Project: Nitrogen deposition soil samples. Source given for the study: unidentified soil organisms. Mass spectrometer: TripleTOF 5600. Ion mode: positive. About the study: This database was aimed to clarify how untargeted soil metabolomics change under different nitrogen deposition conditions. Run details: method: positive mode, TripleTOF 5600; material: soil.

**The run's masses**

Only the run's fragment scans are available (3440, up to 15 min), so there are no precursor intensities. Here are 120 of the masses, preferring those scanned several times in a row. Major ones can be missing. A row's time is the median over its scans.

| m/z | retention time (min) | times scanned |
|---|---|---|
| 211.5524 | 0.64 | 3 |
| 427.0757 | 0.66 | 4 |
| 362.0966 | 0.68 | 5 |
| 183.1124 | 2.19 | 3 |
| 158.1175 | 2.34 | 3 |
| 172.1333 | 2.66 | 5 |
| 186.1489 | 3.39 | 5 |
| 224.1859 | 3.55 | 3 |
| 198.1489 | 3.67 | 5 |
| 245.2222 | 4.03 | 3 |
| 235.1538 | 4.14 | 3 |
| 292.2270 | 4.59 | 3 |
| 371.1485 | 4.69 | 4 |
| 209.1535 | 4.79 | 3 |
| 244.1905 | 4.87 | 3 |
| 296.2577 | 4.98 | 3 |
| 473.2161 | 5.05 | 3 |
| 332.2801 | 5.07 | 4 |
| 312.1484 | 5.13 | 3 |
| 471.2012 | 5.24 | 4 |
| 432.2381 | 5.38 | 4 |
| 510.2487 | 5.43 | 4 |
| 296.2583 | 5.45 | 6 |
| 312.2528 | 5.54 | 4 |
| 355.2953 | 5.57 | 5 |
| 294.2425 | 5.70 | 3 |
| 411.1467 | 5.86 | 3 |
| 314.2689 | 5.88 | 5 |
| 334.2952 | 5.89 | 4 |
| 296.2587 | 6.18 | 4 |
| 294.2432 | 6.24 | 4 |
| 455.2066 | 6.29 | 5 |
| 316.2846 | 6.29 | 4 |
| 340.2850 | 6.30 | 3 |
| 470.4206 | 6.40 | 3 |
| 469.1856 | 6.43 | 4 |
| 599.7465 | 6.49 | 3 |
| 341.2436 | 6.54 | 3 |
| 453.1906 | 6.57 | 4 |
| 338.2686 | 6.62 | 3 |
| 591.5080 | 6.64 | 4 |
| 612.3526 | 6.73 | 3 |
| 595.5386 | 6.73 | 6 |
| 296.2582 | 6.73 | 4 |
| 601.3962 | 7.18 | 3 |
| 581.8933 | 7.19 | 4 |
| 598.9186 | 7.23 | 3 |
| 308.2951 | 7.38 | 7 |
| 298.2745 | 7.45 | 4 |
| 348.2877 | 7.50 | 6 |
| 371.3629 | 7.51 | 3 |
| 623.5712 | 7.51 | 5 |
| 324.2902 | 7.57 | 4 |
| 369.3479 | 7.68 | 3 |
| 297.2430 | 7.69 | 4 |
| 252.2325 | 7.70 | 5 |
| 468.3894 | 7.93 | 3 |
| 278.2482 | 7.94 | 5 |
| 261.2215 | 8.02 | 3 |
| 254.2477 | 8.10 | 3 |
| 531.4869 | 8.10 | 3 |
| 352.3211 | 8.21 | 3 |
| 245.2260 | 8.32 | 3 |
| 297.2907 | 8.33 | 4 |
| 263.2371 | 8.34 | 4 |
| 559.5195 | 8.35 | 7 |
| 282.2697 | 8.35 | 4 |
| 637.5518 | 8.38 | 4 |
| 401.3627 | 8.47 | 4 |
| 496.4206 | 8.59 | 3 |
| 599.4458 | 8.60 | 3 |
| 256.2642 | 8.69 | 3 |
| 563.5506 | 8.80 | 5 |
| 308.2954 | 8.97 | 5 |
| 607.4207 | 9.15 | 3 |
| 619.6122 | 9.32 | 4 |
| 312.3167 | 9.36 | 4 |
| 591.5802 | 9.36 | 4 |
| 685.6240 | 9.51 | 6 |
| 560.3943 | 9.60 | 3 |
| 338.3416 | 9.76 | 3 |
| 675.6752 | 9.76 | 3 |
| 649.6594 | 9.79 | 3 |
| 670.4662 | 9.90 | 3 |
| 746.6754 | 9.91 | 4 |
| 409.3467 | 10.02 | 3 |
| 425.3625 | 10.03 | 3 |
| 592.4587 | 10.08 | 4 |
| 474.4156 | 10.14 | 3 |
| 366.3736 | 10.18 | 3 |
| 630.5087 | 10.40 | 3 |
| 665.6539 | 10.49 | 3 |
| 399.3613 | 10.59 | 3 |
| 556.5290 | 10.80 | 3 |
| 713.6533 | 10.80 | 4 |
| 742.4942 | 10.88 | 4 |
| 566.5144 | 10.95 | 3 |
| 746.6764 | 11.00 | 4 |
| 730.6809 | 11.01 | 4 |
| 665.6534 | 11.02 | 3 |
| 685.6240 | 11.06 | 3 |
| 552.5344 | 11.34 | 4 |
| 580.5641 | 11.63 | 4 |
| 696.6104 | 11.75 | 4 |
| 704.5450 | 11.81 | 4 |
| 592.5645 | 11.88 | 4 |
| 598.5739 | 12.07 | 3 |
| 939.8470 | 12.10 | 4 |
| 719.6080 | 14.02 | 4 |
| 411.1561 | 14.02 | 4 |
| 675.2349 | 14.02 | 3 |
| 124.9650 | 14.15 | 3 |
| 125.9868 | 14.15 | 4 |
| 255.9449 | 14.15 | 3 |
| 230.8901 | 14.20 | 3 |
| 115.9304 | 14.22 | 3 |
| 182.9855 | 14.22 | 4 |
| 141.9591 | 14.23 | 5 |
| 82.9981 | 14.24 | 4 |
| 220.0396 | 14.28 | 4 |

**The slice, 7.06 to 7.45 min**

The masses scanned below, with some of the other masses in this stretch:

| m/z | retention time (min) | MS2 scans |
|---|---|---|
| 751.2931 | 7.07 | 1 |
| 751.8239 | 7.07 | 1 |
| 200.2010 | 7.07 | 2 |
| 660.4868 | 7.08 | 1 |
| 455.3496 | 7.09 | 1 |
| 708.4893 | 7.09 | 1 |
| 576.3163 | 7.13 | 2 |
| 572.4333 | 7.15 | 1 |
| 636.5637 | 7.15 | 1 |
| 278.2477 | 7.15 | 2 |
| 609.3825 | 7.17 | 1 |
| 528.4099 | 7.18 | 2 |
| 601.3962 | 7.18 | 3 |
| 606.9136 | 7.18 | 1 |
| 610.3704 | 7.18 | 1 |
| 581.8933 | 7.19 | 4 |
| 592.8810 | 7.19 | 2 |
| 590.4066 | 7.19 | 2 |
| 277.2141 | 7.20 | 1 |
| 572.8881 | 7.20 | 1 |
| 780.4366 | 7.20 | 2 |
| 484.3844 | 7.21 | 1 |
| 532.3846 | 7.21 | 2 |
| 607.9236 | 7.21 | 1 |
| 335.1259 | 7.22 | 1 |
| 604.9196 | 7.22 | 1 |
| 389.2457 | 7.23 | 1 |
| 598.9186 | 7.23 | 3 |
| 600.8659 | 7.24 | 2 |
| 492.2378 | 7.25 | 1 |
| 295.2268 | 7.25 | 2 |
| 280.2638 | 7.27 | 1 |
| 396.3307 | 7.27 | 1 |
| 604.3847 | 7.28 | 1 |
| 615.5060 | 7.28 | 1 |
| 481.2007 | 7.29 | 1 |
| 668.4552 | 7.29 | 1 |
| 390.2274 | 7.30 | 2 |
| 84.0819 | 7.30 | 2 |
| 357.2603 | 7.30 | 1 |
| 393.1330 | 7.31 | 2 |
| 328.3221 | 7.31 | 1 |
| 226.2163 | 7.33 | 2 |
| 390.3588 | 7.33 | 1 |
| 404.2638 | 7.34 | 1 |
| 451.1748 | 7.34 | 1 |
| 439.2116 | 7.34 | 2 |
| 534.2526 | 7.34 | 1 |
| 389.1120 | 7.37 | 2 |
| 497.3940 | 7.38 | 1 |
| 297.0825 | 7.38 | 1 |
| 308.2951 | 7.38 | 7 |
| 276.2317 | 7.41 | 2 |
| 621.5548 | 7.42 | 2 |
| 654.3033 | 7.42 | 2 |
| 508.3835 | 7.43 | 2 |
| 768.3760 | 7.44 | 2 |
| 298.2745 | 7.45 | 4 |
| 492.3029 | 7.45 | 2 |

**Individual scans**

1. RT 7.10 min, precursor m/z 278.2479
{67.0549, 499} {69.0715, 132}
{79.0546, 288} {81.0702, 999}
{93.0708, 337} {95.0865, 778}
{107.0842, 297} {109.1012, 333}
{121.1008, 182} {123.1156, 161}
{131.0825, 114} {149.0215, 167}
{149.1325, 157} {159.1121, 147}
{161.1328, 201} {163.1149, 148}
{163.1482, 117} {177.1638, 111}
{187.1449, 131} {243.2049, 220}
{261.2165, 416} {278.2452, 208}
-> Ion formula C18H32NO+; adduct and structure open.
Peak formulas, by exact mass:
- 67.0549 C5H7+
- 79.0546 C6H7+
- 81.0702 C6H9+
- 93.0708 C7H9+
- 95.0865 C7H11+
- 107.0842 C8H11+
- 109.1012 C8H13+
- 121.1008 C9H13+
- 123.1156 C9H15+
- 149.1325 C11H17+
- 161.1328 C12H17+
- 163.1482 C12H19+
- 177.1638 C13H21+
- 278.2452 C18H32NO+ precursor

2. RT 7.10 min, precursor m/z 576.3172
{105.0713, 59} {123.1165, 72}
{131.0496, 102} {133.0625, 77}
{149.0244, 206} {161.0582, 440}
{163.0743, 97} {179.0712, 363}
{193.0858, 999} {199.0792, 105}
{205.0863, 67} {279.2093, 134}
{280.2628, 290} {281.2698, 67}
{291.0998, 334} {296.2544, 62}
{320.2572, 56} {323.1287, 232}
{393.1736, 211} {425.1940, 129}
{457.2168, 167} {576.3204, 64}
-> Ion formula C31H46NO9+; adduct and structure open.
Peak formulas, by exact mass:
- 105.0713 C8H9+
- 123.1165 C9H15+
- 131.0496 C9H7O+
- 149.0244 C8H5O3+
- 163.0743 C10H11O2+
- 179.0712 C10H11O3+
- 193.0858 C11H13O3+
- 205.0863 C12H13O3+
- 279.2093 C21H27+
- 280.2628 C18H34NO+
- 291.0998 C19H15O3+
- 320.2572 C20H34NO2+
- 576.3204 C31H46NO9+ precursor

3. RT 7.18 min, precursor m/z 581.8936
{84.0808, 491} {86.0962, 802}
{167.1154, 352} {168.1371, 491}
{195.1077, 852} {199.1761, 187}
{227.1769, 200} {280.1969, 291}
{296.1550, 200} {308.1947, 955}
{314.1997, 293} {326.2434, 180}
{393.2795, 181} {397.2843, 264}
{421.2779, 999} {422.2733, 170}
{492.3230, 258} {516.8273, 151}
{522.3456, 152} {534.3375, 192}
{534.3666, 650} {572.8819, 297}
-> Small ions: 86.0962 C5H12N+, 84.0808 C5H10N+. Often a marker: 86.0962 (leucine or isoleucine immonium), 84.0808 (lysine or pipecolate immonium); isomers are possible.

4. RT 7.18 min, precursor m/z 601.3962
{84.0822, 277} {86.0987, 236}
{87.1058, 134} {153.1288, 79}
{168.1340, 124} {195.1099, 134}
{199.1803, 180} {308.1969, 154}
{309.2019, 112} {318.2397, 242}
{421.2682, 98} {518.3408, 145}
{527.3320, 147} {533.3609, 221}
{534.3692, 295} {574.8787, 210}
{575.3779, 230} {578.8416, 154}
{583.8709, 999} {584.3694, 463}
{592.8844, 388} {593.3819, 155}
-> Losses from the precursor: NH3 to 584.3694. Small ions: 153.1288 C10H17O+, 84.0822 C5H10N+. Often a marker: 84.0822 (lysine or pipecolate immonium); isomers are possible.

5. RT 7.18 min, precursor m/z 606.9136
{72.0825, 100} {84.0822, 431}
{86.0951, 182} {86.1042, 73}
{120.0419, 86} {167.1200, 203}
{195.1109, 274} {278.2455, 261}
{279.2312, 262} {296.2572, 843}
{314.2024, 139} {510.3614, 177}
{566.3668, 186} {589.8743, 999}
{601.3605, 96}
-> Small ions: 86.0951 C5H12N+, 84.0822 C5H10N+. Often a marker: 86.0951 (leucine or isoleucine immonium), 84.0822 (lysine or pipecolate immonium); isomers are possible.

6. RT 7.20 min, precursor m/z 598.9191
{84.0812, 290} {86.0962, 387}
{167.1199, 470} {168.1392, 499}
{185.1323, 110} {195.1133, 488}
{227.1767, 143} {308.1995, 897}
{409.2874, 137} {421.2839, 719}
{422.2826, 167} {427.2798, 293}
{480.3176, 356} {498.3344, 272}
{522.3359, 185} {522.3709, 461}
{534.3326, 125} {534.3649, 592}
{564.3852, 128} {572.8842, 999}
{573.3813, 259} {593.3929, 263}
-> Small ions: 86.0962 C5H12N+, 84.0812 C5H10N+. Often a marker: 86.0962 (leucine or isoleucine immonium), 84.0812 (lysine or pipecolate immonium); isomers are possible.

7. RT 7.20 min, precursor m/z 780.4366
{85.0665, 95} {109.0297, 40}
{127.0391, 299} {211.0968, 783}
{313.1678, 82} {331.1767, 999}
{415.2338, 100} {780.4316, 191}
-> Ion C37H66NO16+, likely [M+NH4]+ of C37H62O16; structure open.
Peak formulas, by exact mass:
- 109.0297 C6H5O2+
- 127.0391 C6H7O3+
- 211.0968 C11H15O4+
- 331.1767 C16H27O7+
- 415.2338 C21H35O8+
- 780.4316 C37H66NO16+ precursor
Chance of each structure for C37H62O16 [M+NH4]+:
- CC(C)CC(=O)OC1C(CO)OC(OC2(CO)OC(CO)C(OC(=O)CC(C)C)C2OC(=O)CC(C)C)C(OC(=O)CC(C)C)C1OC(=O)CC(C)C: 28%
- CC(C)CC(=O)OCC1OC(COC(=O)CC(C)C)(OC2OC(CO)C(OC(=O)CC(C)C)C(OC(=O)CC(C)C)C2OC(=O)CC(C)C)C(O)C1O: 9%
- CC(C)CC(=O)OCC1OC(CO)(OC2OC(CO)C(OC(=O)CC(C)C)C(O)C2OC(=O)CC(C)C)C(OC(=O)CC(C)C)C1OC(=O)CC(C)C: 5%
- CC(C)CC(=O)OCC1OC(OC2(CO)OC(COC(=O)CC(C)C)C(OC(=O)CC(C)C)C2OC(=O)CC(C)C)C(OC(=O)CC(C)C)C(O)C1O: 4%
- not listed: 54%

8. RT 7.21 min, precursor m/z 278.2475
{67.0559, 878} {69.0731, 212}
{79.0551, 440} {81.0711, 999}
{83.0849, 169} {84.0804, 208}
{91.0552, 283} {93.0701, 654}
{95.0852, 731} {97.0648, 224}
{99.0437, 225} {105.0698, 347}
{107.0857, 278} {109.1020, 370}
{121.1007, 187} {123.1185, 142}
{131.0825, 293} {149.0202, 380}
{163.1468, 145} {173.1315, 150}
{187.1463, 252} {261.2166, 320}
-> Likely the lipid FA 18:3 amide (C18H31NO, [M+H]+).
Peak formulas, by exact mass:
- 79.0551 C6H7+
- 81.0711 C6H9+
- 83.0849 C6H11+
- 84.0804 C5H10N+
- 91.0552 C7H7+
- 93.0701 C7H9+
- 95.0852 C7H11+
- 97.0648 C6H9O+
- 105.0698 C8H9+
- 107.0857 C8H11+
- 109.1020 C8H13+
- 121.1007 C9H13+
- 163.1468 C12H19+

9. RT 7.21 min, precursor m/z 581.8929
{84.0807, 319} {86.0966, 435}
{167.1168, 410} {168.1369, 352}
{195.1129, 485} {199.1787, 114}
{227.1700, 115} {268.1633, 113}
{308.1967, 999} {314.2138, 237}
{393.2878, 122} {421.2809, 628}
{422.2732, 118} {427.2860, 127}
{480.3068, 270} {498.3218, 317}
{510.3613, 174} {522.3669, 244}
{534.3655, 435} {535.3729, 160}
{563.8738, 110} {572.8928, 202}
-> Small ions: 86.0966 C5H12N+, 84.0807 C5H10N+. Often a marker: 86.0966 (leucine or isoleucine immonium), 84.0807 (lysine or pipecolate immonium); isomers are possible.

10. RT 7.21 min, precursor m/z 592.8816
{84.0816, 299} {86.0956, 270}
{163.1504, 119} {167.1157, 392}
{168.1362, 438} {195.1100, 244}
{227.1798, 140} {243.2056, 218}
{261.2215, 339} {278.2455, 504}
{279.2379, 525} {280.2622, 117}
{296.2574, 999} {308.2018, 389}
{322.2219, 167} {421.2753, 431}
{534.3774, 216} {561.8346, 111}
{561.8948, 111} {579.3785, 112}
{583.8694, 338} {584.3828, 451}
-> Small ions: 86.0956 C5H12N+, 84.0816 C5H10N+. Often a marker: 86.0956 (leucine or isoleucine immonium), 84.0816 (lysine or pipecolate immonium); isomers are possible.

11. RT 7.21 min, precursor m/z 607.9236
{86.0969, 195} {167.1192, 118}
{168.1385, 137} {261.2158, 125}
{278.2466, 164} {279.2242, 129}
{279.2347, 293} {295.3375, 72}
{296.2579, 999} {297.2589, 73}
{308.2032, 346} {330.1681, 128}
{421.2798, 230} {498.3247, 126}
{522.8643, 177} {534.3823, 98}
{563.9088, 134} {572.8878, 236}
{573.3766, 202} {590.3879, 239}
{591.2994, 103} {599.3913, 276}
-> Losses from the precursor: H2O + NH3 to 572.8878. Small ions: 167.1192 C9H15N2O+, 86.0969 C5H12N+. Often a marker: 86.0969 (leucine or isoleucine immonium); isomers are possible.

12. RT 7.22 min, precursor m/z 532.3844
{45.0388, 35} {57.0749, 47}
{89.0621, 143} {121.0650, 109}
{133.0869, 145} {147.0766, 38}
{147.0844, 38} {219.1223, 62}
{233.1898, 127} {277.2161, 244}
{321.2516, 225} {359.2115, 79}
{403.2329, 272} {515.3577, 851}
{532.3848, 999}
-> Ion formula C28H54NO8+; adduct and structure open.
Peak formulas, by exact mass:
- 121.0650 C8H9O+
- 219.1223 C10H19O5+
- 233.1898 C16H25O+
- 277.2161 C18H29O2+
- 403.2329 C20H35O8+
- 515.3577 C28H51O8+ (NH3 lost)
- 532.3848 C28H54NO8+ precursor

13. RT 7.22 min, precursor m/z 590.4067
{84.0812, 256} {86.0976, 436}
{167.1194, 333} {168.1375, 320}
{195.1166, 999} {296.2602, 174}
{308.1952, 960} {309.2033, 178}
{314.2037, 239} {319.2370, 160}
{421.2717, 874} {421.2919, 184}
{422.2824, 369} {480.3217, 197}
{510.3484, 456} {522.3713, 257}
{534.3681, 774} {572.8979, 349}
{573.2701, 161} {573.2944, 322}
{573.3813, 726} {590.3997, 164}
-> Losses from the precursor: NH3 to 573.3813. Small ions: 167.1194 C9H15N2O+, 86.0976 C5H12N+, 84.0812 C5H10N+. Often a marker: 86.0976 (leucine or isoleucine immonium), 84.0812 (lysine or pipecolate immonium); isomers are possible.

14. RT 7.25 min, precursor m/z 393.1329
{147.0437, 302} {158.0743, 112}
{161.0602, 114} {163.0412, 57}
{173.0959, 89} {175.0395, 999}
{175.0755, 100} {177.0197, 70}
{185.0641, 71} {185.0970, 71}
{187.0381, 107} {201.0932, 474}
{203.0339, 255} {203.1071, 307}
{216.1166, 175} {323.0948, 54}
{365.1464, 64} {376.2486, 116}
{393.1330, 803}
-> Tentative composition C23H21O6+.
Peak formulas, by exact mass:
- 147.0437 C9H7O2+
- 161.0602 C10H9O2+
- 173.0959 C12H13O+
- 175.0395 C10H7O3+
- 175.0755 C11H11O2+
- 177.0197 C9H5O4+
- 185.0970 C13H13O+
- 187.0381 C11H7O3+
- 203.0339 C11H7O4+
- 203.1071 C13H15O2+
- 393.1330 C23H21O6+ precursor
Chance of each structure for C23H20O6 [M+H]+:
- CC(C)(OC(=O)C=Cc1ccc(O)cc1)C1Cc2c(ccc3ccc(=O)oc23)O1: 19%
- CCC(C(=O)C=Cc1ccc2c(c1)OCO2)C(=O)C=Cc1ccc2c(c1)OCO2: 7%
- CC(C)(C(=O)C=Cc1ccc2c(c1)OCO2)C(=O)C=Cc1ccc2c(c1)OCO2: 5%
- not listed: 69%

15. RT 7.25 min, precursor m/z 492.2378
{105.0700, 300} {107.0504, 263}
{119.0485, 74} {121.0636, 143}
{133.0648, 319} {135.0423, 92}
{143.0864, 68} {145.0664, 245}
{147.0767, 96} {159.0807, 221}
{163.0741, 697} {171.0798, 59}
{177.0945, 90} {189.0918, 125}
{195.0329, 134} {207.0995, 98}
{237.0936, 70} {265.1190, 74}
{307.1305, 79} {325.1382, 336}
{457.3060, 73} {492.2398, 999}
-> Ion C29H34NO6+, likely [M+NH4]+ of C29H30O6; structure open.
Peak formulas, by exact mass:
- 105.0700 C8H9+
- 107.0504 C7H7O+
- 119.0485 C8H7O+
- 121.0636 C8H9O+
- 133.0648 C9H9O+
- 143.0864 C11H11+
- 159.0807 C11H11O+
- 163.0741 C10H11O2+
- 171.0798 C12H11O+
- 189.0918 C12H13O2+
- 307.1305 C20H19O3+
- 492.2398 C29H34NO6+ precursor
Chance of each structure for C29H30O6 [M+NH4]+:
- c1ccc(OCC2CO2)c(Cc2cccc(Cc3ccccc3OCC3CO3)c2OCC2CO2)c1: 9%
- CC(c1ccc(OCC2CO2)cc1)(c1ccc(OCC2CO2)cc1)c1ccc(OCC2CO2)cc1: 6%
- c1cc(OCC2CO2)ccc1Cc1ccc(Cc2ccc(OCC3CO3)cc2)c(OCC2CO2)c1: 4%
- not listed: 81%

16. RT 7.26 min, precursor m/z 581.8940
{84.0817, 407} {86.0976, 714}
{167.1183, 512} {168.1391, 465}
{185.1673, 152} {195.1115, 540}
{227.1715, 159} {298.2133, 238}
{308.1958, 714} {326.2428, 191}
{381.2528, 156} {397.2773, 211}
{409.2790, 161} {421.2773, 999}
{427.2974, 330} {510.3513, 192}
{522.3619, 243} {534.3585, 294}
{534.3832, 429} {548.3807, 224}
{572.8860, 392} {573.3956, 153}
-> Small ions: 86.0976 C5H12N+, 84.0817 C5H10N+. Often a marker: 86.0976 (leucine or isoleucine immonium), 84.0817 (lysine or pipecolate immonium); isomers are possible.

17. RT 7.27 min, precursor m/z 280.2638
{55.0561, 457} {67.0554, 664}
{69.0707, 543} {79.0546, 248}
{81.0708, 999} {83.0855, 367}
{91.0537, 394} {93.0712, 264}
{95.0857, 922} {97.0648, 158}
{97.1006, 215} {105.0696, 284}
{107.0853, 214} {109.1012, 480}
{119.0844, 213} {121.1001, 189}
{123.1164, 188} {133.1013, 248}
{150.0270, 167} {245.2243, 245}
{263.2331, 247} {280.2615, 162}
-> Ion formula C18H34NO+; adduct and structure open. Class: Fatty Acyls.
Peak formulas, by exact mass:
- 67.0554 C5H7+
- 69.0707 C5H9+
- 79.0546 C6H7+
- 81.0708 C6H9+
- 83.0855 C6H11+
- 91.0537 C7H7+
- 93.0712 C7H9+
- 95.0857 C7H11+
- 97.0648 C6H9O+
- 97.1006 C7H13+
- 105.0696 C8H9+
- 107.0853 C8H11+
- 109.1012 C8H13+
- 119.0844 C9H11+
- 121.1001 C9H13+
- 123.1164 C9H15+
- 133.1013 C10H13+
- 245.2243 C18H29+ (H2O + NH3 lost)
- 280.2615 C18H34NO+ precursor

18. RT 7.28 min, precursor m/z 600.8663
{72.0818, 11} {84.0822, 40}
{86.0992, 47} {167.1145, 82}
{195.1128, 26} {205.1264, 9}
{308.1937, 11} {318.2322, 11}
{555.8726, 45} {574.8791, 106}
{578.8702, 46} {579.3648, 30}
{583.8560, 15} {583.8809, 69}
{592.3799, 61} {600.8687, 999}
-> Small ions: 84.0822 C5H10N+, 72.0818 C4H10N+. Often a marker: 84.0822 (lysine or pipecolate immonium); isomers are possible.

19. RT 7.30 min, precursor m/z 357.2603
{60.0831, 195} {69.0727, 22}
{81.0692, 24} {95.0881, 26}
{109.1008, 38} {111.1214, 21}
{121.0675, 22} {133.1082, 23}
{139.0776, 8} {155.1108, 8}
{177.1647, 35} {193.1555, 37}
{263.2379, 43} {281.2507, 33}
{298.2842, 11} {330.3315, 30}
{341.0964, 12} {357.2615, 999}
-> Ion formula C18H38NaO5+; adduct and structure open. Another ion of the same compound would help confirm this.

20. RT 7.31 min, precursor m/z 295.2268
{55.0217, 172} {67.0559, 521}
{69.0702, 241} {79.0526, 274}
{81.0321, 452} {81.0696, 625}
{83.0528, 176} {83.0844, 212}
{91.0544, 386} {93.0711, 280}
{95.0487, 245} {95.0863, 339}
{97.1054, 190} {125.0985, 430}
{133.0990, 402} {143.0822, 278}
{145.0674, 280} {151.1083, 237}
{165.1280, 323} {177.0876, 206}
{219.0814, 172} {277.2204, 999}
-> Ion formula C18H31O3+; adduct and structure open.

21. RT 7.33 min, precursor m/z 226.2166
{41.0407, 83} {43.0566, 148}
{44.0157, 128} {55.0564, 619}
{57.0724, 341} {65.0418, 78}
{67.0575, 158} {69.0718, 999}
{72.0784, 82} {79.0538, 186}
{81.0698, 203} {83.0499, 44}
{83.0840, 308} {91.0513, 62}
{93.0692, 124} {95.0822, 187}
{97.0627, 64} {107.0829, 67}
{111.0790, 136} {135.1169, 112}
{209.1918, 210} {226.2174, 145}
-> Ion formula C14H28NO+; adduct and structure open. This scan alone may not settle the call. Much of the strong signal is not assigned to this ion.

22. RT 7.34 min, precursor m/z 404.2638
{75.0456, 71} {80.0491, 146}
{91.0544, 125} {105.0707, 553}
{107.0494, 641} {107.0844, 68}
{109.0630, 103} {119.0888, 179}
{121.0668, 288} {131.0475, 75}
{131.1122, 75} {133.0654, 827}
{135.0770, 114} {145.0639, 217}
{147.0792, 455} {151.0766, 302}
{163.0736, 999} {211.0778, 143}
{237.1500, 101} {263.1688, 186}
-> Ion C20H38NO7+, likely [M+NH4]+ of C20H34O7; structure open.
Peak formulas, by exact mass:
- 75.0456 C3H7O2+
- 91.0544 C7H7+
- 105.0707 C8H9+
- 107.0494 C7H7O+
- 107.0844 C8H11+
- 133.0654 C9H9O+
- 145.0639 C10H9O+
- 147.0792 C10H11O+
- 151.0766 C9H11O2+

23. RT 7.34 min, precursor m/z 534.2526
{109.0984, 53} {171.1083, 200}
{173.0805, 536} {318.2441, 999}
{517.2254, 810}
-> Losses from the precursor: NH3 to 517.2254. Formula candidates: C28H40NO7S+, score 0.15.

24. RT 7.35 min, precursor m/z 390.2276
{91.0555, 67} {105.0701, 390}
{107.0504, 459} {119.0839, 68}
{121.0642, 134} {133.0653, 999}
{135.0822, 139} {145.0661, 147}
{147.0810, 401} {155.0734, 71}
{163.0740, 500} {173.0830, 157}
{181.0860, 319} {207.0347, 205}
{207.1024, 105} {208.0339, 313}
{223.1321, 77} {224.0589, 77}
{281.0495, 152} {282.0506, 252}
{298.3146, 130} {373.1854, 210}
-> Tentative composition C22H32NO5+.
Peak formulas, by exact mass:
- 91.0555 C7H7+
- 105.0701 C8H9+
- 107.0504 C7H7O+
- 121.0642 C8H9O+
- 133.0653 C9H9O+
- 145.0661 C10H9O+
- 147.0810 C10H11O+
- 163.0740 C10H11O2+
- 181.0860 C10H13O3+
- 207.1024 C12H15O3+
- 223.1321 C13H19O3+

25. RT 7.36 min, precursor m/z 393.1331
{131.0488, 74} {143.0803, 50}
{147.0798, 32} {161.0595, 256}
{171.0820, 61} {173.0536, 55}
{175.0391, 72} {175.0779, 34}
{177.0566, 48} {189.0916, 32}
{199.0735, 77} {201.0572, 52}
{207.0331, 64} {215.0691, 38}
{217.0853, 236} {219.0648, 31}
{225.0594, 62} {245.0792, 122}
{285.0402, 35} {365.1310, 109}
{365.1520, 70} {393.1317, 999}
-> Tentative composition C23H21O6+.
Peak formulas, by exact mass:
- 131.0488 C9H7O+
- 147.0798 C10H11O+
- 161.0595 C10H9O2+
- 171.0820 C12H11O+
- 175.0391 C10H7O3+
- 189.0916 C12H13O2+
- 215.0691 C13H11O3+
- 217.0853 C13H13O3+
- 219.0648 C12H11O4+
- 245.0792 C14H13O4+
- 285.0402 C15H9O6+
- 393.1317 C23H21O6+ precursor
Chance of each structure for C23H20O6 [M+H]+:
- C#CCOc1ccc(C(C)(C)c2ccc(OCC#C)c(C(=O)O)c2)cc1C(=O)O: 4%
- C#CCOc1cc(C(=O)O)cc(C(C)(C)c2cc(OCC#C)cc(C(=O)O)c2)c1: 3%
- C#CCOc1c(C(=O)O)cccc1C(C)(C)c1cccc(C(=O)O)c1OCC#C: 3%
- not listed: 90%

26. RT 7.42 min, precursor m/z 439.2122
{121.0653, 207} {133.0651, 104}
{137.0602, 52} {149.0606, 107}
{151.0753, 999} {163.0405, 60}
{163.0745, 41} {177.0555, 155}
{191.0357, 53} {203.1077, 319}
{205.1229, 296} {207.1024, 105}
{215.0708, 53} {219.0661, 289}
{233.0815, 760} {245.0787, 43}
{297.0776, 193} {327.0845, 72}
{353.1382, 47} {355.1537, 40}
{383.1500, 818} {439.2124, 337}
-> Ion C26H31O6+, likely [M+H]+ of C26H30O6; structure open.
Peak formulas, by exact mass:
- 121.0653 C8H9O+
- 133.0651 C9H9O+
- 137.0602 C8H9O2+
- 149.0606 C9H9O2+
- 151.0753 C9H11O2+
- 163.0405 C9H7O3+
- 163.0745 C10H11O2+
- 177.0555 C10H9O3+
- 191.0357 C10H7O4+
- 203.1077 C13H15O2+
- 205.1229 C13H17O2+
- 207.1024 C12H15O3+
- 215.0708 C13H11O3+
- 219.0661 C12H11O4+
- 233.0815 C13H13O4+
- 245.0787 C14H13O4+
- 297.0776 C17H13O5+
- 327.0845 C18H15O6+
- 353.1382 C21H21O5+ (C5H10O lost)
- 355.1537 C21H23O5+ (C5H8O lost)
- 383.1500 C22H23O6+ (C4H8 lost)
- 439.2124 C26H31O6+ precursor

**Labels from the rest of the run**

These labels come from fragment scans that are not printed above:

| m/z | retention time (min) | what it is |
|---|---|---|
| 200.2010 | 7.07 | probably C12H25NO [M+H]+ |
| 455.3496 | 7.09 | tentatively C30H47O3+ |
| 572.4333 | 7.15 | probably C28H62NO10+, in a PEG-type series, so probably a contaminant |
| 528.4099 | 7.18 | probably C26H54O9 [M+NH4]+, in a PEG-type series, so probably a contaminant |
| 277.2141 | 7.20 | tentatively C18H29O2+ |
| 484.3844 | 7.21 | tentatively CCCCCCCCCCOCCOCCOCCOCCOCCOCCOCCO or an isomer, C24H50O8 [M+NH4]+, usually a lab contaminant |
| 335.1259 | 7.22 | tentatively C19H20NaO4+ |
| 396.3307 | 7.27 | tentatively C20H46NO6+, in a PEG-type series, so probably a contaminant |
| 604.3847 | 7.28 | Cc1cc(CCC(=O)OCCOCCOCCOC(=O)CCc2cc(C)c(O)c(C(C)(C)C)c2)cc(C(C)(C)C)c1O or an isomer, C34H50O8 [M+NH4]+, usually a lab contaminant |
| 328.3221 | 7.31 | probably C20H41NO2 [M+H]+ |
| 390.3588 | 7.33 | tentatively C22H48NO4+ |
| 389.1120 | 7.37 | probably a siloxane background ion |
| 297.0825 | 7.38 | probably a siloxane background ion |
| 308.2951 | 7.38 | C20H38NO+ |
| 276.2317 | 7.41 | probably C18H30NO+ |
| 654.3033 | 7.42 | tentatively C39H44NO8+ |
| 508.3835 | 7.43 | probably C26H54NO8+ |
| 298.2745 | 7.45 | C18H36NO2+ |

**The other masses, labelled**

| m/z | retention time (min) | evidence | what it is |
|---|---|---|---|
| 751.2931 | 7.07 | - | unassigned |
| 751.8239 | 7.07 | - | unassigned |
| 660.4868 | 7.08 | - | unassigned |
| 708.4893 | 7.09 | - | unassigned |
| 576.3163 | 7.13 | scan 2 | C31H46NO9+ |
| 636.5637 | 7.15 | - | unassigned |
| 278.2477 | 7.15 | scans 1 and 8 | likely FA 18:3 amide, C18H31NO [M+H]+ |
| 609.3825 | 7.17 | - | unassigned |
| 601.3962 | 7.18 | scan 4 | unassigned |
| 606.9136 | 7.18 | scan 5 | unassigned |
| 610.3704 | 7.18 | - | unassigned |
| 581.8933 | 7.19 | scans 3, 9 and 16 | unassigned |
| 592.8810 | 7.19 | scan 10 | unassigned |
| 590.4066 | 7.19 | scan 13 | unassigned |
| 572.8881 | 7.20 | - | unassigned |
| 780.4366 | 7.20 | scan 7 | probably C37H62O16 [M+NH4]+ |
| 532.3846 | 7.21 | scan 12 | C28H54NO8+ |
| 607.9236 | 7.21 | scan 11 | unassigned |
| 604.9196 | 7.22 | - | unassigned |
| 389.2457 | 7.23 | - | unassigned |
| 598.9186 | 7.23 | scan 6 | unassigned |
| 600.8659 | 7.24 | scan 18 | unassigned |
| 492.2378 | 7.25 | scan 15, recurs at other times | probably C29H30O6 [M+NH4]+ (perhaps background, or a peak's tail) |
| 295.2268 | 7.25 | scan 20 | probably C18H31O3+ |
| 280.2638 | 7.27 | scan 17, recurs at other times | C18H34NO+ (perhaps background, or a peak's tail) |
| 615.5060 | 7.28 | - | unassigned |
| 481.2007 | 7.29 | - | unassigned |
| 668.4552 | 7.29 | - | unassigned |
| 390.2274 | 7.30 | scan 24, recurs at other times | tentatively C22H32NO5+ (perhaps background, or a peak's tail) |
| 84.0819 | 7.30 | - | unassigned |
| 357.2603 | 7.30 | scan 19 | probably C18H38NaO5+ |
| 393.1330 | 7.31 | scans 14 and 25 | tentatively C23H21O6+ |
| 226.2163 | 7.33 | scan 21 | probably C14H28NO+ (the spectrum may be mixed) |
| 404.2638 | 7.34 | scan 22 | probably C20H34O7 [M+NH4]+ |
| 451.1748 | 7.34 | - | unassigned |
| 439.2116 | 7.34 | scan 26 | probably C26H30O6 [M+H]+ |
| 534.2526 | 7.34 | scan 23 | unassigned |
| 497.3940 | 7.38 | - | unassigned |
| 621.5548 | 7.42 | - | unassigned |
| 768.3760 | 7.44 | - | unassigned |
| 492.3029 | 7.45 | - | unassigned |